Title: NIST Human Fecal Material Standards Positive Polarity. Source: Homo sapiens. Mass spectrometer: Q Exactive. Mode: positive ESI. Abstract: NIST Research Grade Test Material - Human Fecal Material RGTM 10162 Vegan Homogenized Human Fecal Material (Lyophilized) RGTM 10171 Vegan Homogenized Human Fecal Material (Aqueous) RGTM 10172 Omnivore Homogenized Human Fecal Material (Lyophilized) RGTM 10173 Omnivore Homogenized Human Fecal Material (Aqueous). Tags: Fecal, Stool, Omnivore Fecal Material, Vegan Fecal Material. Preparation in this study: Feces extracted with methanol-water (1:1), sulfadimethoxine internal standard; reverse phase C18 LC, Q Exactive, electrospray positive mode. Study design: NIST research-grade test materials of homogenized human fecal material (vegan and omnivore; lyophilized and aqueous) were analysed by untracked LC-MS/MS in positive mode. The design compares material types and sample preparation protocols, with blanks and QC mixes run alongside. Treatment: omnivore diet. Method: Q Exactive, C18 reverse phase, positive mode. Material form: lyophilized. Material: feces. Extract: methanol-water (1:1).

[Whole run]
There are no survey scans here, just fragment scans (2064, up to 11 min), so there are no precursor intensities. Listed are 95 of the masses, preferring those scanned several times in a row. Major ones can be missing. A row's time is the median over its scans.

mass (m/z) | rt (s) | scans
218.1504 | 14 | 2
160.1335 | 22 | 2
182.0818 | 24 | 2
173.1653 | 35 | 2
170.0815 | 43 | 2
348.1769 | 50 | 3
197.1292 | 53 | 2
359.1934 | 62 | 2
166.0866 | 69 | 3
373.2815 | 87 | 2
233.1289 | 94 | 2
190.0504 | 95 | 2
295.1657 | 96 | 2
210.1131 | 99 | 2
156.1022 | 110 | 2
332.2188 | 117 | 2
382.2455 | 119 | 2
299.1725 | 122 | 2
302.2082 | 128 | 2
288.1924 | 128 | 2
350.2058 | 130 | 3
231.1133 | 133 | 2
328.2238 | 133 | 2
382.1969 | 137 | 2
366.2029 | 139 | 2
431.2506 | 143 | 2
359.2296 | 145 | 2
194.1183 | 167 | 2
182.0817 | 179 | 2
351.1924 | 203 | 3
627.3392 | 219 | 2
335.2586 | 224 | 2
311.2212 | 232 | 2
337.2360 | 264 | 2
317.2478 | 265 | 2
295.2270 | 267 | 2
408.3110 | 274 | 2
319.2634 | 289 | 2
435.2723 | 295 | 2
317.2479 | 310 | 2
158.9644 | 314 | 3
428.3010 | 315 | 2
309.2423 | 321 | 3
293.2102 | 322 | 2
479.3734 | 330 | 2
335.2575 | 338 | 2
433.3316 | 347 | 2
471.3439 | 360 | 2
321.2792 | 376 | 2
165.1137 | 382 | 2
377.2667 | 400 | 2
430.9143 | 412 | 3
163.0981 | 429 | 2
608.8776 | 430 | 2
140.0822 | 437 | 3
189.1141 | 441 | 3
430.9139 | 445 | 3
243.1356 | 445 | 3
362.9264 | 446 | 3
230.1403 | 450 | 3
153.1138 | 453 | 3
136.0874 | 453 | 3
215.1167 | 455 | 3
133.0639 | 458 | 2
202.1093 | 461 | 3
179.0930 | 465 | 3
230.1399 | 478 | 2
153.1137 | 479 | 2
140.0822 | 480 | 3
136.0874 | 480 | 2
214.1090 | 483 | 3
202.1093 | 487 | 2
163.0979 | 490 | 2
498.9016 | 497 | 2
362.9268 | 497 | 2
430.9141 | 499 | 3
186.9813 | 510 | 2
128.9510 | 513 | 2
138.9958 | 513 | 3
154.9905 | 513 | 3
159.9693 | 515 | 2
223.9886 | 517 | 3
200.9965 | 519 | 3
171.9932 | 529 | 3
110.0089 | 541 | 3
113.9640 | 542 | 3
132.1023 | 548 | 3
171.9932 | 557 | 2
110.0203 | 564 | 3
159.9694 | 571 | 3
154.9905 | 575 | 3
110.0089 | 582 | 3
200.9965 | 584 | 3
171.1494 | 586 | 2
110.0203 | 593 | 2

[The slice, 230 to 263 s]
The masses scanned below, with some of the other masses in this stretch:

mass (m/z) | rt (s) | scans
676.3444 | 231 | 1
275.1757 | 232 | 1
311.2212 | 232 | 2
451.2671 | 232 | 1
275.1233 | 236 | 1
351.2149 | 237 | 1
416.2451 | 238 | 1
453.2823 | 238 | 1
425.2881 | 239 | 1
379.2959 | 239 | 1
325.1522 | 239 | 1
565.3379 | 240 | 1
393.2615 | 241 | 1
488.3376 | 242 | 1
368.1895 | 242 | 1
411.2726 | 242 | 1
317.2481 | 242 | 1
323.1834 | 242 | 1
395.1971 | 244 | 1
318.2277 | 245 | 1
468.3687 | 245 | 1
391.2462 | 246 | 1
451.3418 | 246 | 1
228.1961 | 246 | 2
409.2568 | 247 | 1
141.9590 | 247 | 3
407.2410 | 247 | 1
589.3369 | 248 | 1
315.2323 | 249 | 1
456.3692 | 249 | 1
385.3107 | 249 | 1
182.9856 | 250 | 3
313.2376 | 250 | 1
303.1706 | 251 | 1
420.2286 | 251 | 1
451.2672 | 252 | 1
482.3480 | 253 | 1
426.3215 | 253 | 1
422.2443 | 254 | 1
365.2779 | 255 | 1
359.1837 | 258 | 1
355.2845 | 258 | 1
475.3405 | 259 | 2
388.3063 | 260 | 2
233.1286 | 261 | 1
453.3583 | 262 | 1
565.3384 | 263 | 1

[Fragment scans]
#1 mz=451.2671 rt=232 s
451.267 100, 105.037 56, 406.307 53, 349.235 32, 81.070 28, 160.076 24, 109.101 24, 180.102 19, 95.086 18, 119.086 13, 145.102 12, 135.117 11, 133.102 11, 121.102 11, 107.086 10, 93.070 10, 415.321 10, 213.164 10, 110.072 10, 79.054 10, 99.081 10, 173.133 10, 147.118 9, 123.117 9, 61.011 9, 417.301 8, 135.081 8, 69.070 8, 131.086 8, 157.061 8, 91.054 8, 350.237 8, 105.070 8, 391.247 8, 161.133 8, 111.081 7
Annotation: Precursor loses C2H4O2 to 391.247. By mass alone: 173.133 C13H17+, 161.133 C12H17+, 157.061 C6H9N2O3+, 147.118 C11H15+, 145.102 C11H13+, 135.117 C10H15+, 135.081 C9H11O+, 133.102 C10H13+, 131.086 C10H11+, 123.117 C9H15+, 121.102 C9H13+, 119.086 C9H11+, 111.081 C7H11O+, 110.072 C5H8N3+, 109.101 C8H13+, 107.086 C8H11+, 105.070 C8H9+, 99.081 C6H11O+, 95.086 C7H11+, 93.070 C7H9+, 91.054 C7H7+, 81.070 C6H9+, 79.054 C6H7+, 69.070 C5H9+.

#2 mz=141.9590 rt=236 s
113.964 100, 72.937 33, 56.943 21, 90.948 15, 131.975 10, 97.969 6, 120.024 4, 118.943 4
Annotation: Reads as inorganic or metal-containing ion.

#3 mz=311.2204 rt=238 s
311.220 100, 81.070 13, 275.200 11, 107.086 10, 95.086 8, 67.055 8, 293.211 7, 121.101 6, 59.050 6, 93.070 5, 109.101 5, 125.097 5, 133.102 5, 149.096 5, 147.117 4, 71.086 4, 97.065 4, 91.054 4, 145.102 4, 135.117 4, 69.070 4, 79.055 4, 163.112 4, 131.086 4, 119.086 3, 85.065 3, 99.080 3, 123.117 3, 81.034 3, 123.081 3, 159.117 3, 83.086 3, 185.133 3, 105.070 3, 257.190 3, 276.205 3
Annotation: Precursor loses H2O to 293.211, 2 H2O to 275.200. By mass alone: 163.112 C11H15O+, 149.096 C10H13O+, 147.117 C11H15+, 135.117 C10H15+, 133.102 C10H13+, 125.097 C8H13O+, 123.117 C9H15+, 123.081 C8H11O+, 121.101 C9H13+, 119.086 C9H11+, 109.101 C8H13+, 107.086 C8H11+, 105.070 C8H9+, 99.080 C6H11O+, 97.065 C6H9O+, 95.086 C7H11+, 93.070 C7H9+, 91.054 C7H7+, 85.065 C5H9O+, 83.086 C6H11+, 81.070 C6H9+, 81.034 C5H5O+, 79.055 C6H7+, 71.086 C5H11+, 69.070 C5H9+, 67.055 C5H7+, 59.050 C3H7O+.

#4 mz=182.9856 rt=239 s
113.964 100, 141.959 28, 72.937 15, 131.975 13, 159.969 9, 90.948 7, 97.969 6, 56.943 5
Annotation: Reads as inorganic or metal-containing ion.

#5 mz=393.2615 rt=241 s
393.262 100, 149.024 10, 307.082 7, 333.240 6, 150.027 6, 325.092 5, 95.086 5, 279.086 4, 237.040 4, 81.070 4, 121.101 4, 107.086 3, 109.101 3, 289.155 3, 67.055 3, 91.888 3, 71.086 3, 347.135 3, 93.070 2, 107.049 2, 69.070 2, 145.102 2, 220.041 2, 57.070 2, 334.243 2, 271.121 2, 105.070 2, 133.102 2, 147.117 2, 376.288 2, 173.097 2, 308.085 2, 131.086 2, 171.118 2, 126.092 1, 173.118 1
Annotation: C21H38NaO5+; most likely C21H38O5 as [M+Na]+. No structure assigned. A better scan would help confirm this.
Peaks: 57.070: C4H9+; 67.055: C5H7+; 69.070: C5H9+; 71.086: C5H11+; 81.070: C6H9+; 93.070: C7H9+; 95.086: C7H11+; 105.070: C8H9+; 107.049: C7H7O+; 107.086: C8H11+; 109.101: C8H13+; 121.101: C9H13+; 131.086: C10H11+; 133.102: C10H13+; 145.102: C11H13+; 147.117: C11H15+; 171.118: C13H15+; 173.097: C12H13O+; 173.118: C9H17O3+; 333.240: C19H34NaO3+ (loss of C2H4O2); 393.262: C21H38NaO5+ (precursor)

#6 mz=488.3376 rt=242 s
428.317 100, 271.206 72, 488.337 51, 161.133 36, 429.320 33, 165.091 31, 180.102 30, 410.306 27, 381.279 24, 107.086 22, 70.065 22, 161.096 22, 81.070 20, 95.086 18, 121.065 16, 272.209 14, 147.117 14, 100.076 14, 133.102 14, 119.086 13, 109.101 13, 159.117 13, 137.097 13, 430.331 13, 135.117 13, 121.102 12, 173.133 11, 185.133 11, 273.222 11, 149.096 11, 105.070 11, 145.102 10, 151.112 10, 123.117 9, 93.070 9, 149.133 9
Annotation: Best ion formula, uncertain: C29H46NO5+.
Peaks: 70.065: C4H8N+; 81.070: C6H9+; 93.070: C7H9+; 95.086: C7H11+; 100.076: C5H10NO+; 105.070: C8H9+; 107.086: C8H11+; 109.101: C8H13+; 119.086: C9H11+; 121.065: C8H9O+; 121.102: C9H13+; 123.117: C9H15+; 133.102: C10H13+; 135.117: C10H15+; 137.097: C9H13O+; 145.102: C11H13+; 147.117: C11H15+; 149.096: C10H13O+; 149.133: C11H17+; 151.112: C10H15O+; 159.117: C12H15+; 161.096: C11H13O+; 161.133: C12H17+; 165.091: C10H13O2+; 173.133: C13H17+; 180.102: C10H14NO2+; 185.133: C14H17+; 271.206: C19H27O+; 273.222: C19H29O+; 381.279: C26H37O2+; 410.306: C27H40NO2+ (loss of C2H6O3); 428.317: C27H42NO3+ (loss of C2H4O2); 430.331: C27H44NO3+ (loss of C2H2O2); 488.337: C29H46NO5+ (precursor)

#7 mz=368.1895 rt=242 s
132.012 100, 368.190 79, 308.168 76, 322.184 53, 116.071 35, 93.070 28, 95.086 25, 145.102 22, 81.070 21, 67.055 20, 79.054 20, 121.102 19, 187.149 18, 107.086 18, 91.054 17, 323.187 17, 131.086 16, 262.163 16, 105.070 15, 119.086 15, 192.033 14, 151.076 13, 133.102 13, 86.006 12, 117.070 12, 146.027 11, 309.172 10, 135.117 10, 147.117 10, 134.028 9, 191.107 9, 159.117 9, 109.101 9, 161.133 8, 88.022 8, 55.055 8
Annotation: C19H30NO4S+; most likely C19H29NO4S as [M+H]+. No structure assigned.
Peaks: 55.055: C4H7+; 67.055: C5H7+; 79.054: C6H7+; 81.070: C6H9+; 86.006: C3H4NS+; 88.022: C3H6NS+; 91.054: C7H7+; 93.070: C7H9+; 95.086: C7H11+; 105.070: C8H9+; 107.086: C8H11+; 109.101: C8H13+; 116.071: C5H10NO2+; 117.070: C9H9+; 119.086: C9H11+; 121.102: C9H13+; 131.086: C10H11+; 132.012: C4H6NO2S+; 133.102: C10H13+; 134.028: C4H8NO2S+; 135.117: C10H15+; 145.102: C11H13+; 146.027: C5H8NO2S+; 147.117: C11H15+; 151.076: C9H11O2+; 159.117: C12H15+; 161.133: C12H17+; 187.149: C14H19+; 191.107: C12H15O2+; 192.033: C6H10NO4S+; 262.163: C16H24NS+; 308.168: C17H26NO2S+ (loss of C2H4O2); 322.184: C18H28NO2S+ (loss of CH2O2); 368.190: C19H30NO4S+ (precursor)

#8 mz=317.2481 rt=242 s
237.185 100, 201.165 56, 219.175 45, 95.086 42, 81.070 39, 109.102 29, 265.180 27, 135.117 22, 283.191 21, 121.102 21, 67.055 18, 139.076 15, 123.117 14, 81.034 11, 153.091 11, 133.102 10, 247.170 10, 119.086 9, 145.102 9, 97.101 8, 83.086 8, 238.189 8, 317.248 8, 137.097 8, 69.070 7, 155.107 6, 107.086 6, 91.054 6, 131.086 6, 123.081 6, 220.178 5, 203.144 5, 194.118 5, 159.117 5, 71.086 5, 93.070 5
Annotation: C21H33O2+; most likely C21H32O2 as [M+H]+. No structure assigned.
Peaks: 67.055: C5H7+; 69.070: C5H9+; 71.086: C5H11+; 81.034: C5H5O+; 81.070: C6H9+; 83.086: C6H11+; 91.054: C7H7+; 93.070: C7H9+; 95.086: C7H11+; 97.101: C7H13+; 107.086: C8H11+; 109.102: C8H13+; 119.086: C9H11+; 121.102: C9H13+; 123.081: C8H11O+; 123.117: C9H15+; 131.086: C10H11+; 133.102: C10H13+; 135.117: C10H15+; 137.097: C9H13O+; 139.076: C8H11O2+; 145.102: C11H13+; 153.091: C9H13O2+; 155.107: C9H15O2+; 159.117: C12H15+; 201.165: C15H21+; 203.144: C14H19O+; 219.175: C15H23O+ (loss of C6H10O); 237.185: C15H25O2+ (loss of C6H8); 247.170: C16H23O2+ (loss of C5H10); 317.248: C21H33O2+ (precursor)

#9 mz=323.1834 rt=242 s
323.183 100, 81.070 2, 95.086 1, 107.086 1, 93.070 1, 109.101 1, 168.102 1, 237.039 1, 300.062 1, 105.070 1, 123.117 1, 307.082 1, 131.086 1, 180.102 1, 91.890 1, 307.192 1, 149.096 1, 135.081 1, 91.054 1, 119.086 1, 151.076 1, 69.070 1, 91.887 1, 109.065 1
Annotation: C16H28NaO5+; most likely C16H28O5 as [M+Na]+. No structure assigned. This ion alone may not settle the call.
Peaks: 69.070: C5H9+; 81.070: C6H9+; 91.054: C7H7+; 93.070: C7H9+; 95.086: C7H11+; 105.070: C8H9+; 107.086: C8H11+; 109.065: C7H9O+; 109.101: C8H13+; 119.086: C9H11+; 123.117: C9H15+; 131.086: C10H11+; 135.081: C9H11O+; 149.096: C10H13O+; 151.076: C9H11O2+; 323.183: C16H28NaO5+ (precursor)

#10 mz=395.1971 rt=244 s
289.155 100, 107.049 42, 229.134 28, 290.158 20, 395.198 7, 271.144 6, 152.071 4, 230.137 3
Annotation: C23H27N2O4+; most likely C23H26N2O4 as [M+H]+. No structure assigned.
Peaks: 107.049: C7H7O+; 152.071: C8H10NO2+; 229.134: C14H17N2O+; 271.144: C16H19N2O2+; 289.155: C16H21N2O3+; 395.198: C23H27N2O4+ (precursor)

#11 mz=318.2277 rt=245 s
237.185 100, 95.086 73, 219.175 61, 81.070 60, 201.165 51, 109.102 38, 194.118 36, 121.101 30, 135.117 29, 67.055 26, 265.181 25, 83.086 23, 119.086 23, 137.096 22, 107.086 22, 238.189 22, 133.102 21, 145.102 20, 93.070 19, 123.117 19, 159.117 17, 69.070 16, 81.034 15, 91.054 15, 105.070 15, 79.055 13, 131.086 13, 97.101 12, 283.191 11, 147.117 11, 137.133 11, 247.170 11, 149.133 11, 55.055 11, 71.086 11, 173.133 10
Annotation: Appears at about the same time as scan 9, and together they fit one molecule, C16H28O5, as [M+Na]+ there and [M+NH4]+ here. That would make the ion C16H32NO5+.
Peaks: 55.055: C4H7+; 67.055: C5H7+; 69.070: C5H9+; 71.086: C5H11+; 79.055: C6H7+; 81.034: C5H5O+; 81.070: C6H9+; 83.086: C6H11+; 91.054: C7H7+; 93.070: C7H9+; 95.086: C7H11+; 97.101: C7H13+; 105.070: C8H9+; 107.086: C8H11+; 109.102: C8H13+; 119.086: C9H11+; 121.101: C9H13+; 123.117: C9H15+; 131.086: C10H11+; 133.102: C10H13+; 135.117: C10H15+; 137.096: C9H13O+; 137.133: C10H17+; 145.102: C11H13+; 147.117: C11H15+; 149.133: C11H17+; 159.117: C12H15+; 173.133: C13H17+; 201.165: C15H21+; 219.175: C15H23O+; 237.185: C15H25O2+; 247.170: C16H23O2+; 265.181: C16H25O3+ (loss of 2 H2O + NH3); 283.191: C16H27O4+ (loss of H2O + NH3)

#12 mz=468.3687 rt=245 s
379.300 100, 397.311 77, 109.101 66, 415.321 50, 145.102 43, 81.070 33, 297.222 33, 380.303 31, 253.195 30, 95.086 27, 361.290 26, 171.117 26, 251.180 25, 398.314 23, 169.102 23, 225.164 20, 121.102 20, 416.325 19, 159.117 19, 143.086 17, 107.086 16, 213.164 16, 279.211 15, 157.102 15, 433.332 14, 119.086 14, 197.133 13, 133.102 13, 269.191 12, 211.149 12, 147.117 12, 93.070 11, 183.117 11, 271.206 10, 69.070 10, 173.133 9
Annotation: C27H50NO5+; most likely C27H46O5 as [M+NH4]+. No structure assigned. Likely class: Steroids and steroid derivatives.
Peaks: 69.070: C5H9+; 81.070: C6H9+; 93.070: C7H9+; 95.086: C7H11+; 107.086: C8H11+; 109.101: C8H13+; 119.086: C9H11+; 121.102: C9H13+; 133.102: C10H13+; 143.086: C11H11+; 145.102: C11H13+; 147.117: C11H15+; 157.102: C12H13+; 159.117: C12H15+; 169.102: C13H13+; 171.117: C13H15+; 173.133: C13H17+; 183.117: C14H15+; 197.133: C15H17+; 211.149: C16H19+; 213.164: C16H21+; 225.164: C17H21+; 251.180: C19H23+; 253.195: C19H25+; 379.300: C27H39O+; 397.311: C27H41O2+; 415.321: C27H43O3+ (loss of 2 H2O + NH3); 433.332: C27H45O4+ (loss of H2O + NH3)

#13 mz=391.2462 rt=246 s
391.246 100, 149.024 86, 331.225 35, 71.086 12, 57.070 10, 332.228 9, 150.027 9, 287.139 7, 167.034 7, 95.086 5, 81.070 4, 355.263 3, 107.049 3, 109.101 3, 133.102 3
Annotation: C21H36NaO5+; most likely C21H36O5 as [M+Na]+. No structure assigned.
Peaks: 57.070: C4H9+; 71.086: C5H11+; 81.070: C6H9+; 95.086: C7H11+; 149.024: C8H5O3+; 167.034: C8H7O4+; 331.225: C19H32NaO3+ (loss of C2H4O2); 391.246: C21H36NaO5+ (precursor)
Candidates for C21H36O5 [M+Na]+, with the chance of each: 1,2r-diacetoxy-4r-hydroxy-n-heptadeca-16-yne, C#CCCCCCCCCCCCC(O)CC(COC(C)=O)OC(C)=O, p=0.10; [(2R,4R)-2-acetyloxy-1-hydroxyheptadec-16-yn-4-yl] acetate, C#CCCCCCCCCCCCC(CC(CO)OC(C)=O)OC(C)=O, p=0.10; 1,4r-diacetoxy-2r-hydroxy-n-heptadec-16-yne, C#CCCCCCCCCCCCC(CC(O)COC(C)=O)OC(C)=O, p=0.04; other, p=0.76

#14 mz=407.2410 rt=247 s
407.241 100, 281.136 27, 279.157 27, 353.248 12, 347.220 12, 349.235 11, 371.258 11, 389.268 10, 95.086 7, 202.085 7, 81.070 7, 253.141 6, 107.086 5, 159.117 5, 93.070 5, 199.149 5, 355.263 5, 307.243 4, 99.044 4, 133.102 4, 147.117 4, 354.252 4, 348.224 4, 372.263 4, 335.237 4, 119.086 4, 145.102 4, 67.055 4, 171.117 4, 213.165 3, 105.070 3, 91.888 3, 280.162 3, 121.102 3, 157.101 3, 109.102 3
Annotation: C21H36NaO6+; most likely C21H36O6 as [M+Na]+. No structure assigned.
Peaks: 67.055: C5H7+; 81.070: C6H9+; 93.070: C7H9+; 95.086: C7H11+; 99.044: C5H7O2+; 105.070: C8H9+; 107.086: C8H11+; 109.102: C8H13+; 119.086: C9H11+; 121.102: C9H13+; 133.102: C10H13+; 145.102: C11H13+; 147.117: C11H15+; 157.101: C12H13+; 159.117: C12H15+; 171.117: C13H15+; 199.149: C15H19+; 213.165: C16H21+; 253.141: C12H22NaO4+; 279.157: C14H24NaO4+; 281.136: C13H22NaO5+; 347.220: C19H32NaO4+ (loss of C2H4O2); 349.235: C19H34NaO4+ (loss of C2H2O2); 407.241: C21H36NaO6+ (precursor)

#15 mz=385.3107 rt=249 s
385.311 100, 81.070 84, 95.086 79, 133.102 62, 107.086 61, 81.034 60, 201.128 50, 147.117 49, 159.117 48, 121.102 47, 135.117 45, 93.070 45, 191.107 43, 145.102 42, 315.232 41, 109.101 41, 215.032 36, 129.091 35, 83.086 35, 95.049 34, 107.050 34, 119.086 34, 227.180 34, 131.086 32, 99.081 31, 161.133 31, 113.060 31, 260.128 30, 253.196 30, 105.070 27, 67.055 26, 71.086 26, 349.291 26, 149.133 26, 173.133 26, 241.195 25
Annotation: Composition C26H41O2+; not identified further.
Peaks: 67.055: C5H7+; 71.086: C5H11+; 81.034: C5H5O+; 81.070: C6H9+; 83.086: C6H11+; 93.070: C7H9+; 95.049: C6H7O+; 95.086: C7H11+; 99.081: C6H11O+; 105.070: C8H9+; 107.050: C7H7O+; 107.086: C8H11+; 109.101: C8H13+; 113.060: C6H9O2+; 119.086: C9H11+; 121.102: C9H13+; 129.091: C7H13O2+; 131.086: C10H11+; 133.102: C10H13+; 135.117: C10H15+; 145.102: C11H13+; 147.117: C11H15+; 149.133: C11H17+; 159.117: C12H15+; 161.133: C12H17+; 173.133: C13H17+; 191.107: C12H15O2+; 201.128: C14H17O+; 227.180: C17H23+; 241.195: C18H25+; 253.196: C19H25+; 315.232: C21H31O2+ (loss of C5H10); 349.291: C26H37+ (loss of 2 H2O); 385.311: C26H41O2+ (precursor)

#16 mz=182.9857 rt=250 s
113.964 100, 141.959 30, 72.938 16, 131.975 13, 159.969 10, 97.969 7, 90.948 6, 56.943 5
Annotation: Reads as inorganic or metal-containing ion.

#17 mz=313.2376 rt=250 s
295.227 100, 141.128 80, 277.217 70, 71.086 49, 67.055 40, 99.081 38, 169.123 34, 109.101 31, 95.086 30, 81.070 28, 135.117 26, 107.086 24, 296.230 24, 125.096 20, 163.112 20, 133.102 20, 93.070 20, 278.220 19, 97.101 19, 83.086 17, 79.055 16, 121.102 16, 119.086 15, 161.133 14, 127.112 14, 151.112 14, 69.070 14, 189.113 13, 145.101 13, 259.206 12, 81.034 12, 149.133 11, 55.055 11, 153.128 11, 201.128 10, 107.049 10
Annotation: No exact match. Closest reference: FA 18:2;O ([M+H]+ 297.2424), shifted by +15.9949 (+O). Formula C18H32O4, [M+H]+. Treat the relationship as a lead only.
Peaks: 55.055: C4H7+; 67.055: C5H7+; 69.070: C5H9+; 71.086: C5H11+; 79.055: C6H7+; 81.070: C6H9+; 83.086: C6H11+; 93.070: C7H9+; 95.086: C7H11+; 97.101: C7H13+; 99.081: C6H11O+; 107.049: C7H7O+; 107.086: C8H11+; 109.101: C8H13+; 119.086: C9H11+; 121.102: C9H13+; 125.096: C8H13O+; 127.112: C8H15O+; 133.102: C10H13+; 135.117: C10H15+; 145.101: C11H13+; 149.133: C11H17+; 151.112: C10H15O+; 153.128: C10H17O+; 161.133: C12H17+; 163.112: C11H15O+; 169.123: C10H17O2+; 259.206: C18H27O+ (loss of 3 H2O); 277.217: C18H29O2+ (loss of 2 H2O); 295.227: C18H31O3+ (loss of H2O)

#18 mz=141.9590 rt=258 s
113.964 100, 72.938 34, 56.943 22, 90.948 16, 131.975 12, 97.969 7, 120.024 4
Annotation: Reads as inorganic or metal-containing ion.

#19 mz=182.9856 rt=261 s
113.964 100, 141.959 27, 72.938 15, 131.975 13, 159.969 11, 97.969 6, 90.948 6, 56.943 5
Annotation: Reads as inorganic or metal-containing ion.

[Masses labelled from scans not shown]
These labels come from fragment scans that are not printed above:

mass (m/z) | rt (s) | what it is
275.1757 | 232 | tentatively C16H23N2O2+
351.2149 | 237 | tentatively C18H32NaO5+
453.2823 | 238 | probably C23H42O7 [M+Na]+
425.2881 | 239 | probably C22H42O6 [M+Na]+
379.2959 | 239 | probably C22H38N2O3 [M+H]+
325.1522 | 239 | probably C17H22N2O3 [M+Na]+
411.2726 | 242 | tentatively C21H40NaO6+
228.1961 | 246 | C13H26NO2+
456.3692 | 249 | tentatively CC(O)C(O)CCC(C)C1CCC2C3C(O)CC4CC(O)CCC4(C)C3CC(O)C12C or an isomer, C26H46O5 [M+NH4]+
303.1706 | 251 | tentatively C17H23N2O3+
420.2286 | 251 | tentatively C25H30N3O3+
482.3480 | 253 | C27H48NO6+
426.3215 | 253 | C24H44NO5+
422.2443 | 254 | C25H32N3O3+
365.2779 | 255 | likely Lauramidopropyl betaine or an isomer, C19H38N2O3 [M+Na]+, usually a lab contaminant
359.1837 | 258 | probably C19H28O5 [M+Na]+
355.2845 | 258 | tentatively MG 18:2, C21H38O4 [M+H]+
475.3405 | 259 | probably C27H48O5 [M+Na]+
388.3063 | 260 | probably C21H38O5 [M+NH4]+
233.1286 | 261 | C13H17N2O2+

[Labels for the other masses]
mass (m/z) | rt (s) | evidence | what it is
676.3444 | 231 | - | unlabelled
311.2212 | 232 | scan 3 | unlabelled
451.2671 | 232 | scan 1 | unlabelled
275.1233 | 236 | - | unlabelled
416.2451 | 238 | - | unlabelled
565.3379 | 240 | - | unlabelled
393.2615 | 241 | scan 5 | probably C21H38O5 [M+Na]+
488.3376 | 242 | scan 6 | tentatively C29H46NO5+
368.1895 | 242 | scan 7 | probably C19H29NO4S [M+H]+
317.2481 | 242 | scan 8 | probably C21H32O2 [M+H]+
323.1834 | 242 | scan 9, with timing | probably [M+Na]+ of the molecule that gives 318.2277 (C16H28O5)
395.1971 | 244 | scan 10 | probably C23H26N2O4 [M+H]+
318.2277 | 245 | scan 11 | probably C16H28O5 [M+NH4]+
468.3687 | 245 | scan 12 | probably C27H46O5 [M+NH4]+
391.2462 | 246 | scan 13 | probably C21H36O5 [M+Na]+
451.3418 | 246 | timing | probably [M+H]+ of the molecule that gives 468.3687 (C27H46O5)
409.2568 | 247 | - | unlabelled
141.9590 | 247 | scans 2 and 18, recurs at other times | probably an inorganic or metal-containing ion (perhaps background, or a peak's tail)
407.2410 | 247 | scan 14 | probably C21H36O6 [M+Na]+
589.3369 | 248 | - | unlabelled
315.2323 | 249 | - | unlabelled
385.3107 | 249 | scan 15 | C26H41O2+
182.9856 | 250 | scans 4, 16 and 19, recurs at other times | probably an inorganic or metal-containing ion (perhaps background, or a peak's tail)
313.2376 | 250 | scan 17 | probably C18H32O4 [M+H]+
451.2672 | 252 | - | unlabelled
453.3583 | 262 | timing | probably [M+H]+ of the molecule that gives 475.3405 (C27H48O5)
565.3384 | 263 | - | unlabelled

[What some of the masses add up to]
- At 245 s, 2 masses probably come from one molecule, C16H28O5: 318.2277 [M+NH4]+ and 323.1834 [M+Na]+.
- At 245 s, 2 masses probably come from one molecule, C27H46O5: 468.3687 [M+NH4]+ and 451.3418 [M+H]+.
- At 259 s, 2 masses probably come from one molecule, C27H48O5: 475.3405 [M+Na]+ and 453.3583 [M+H]+.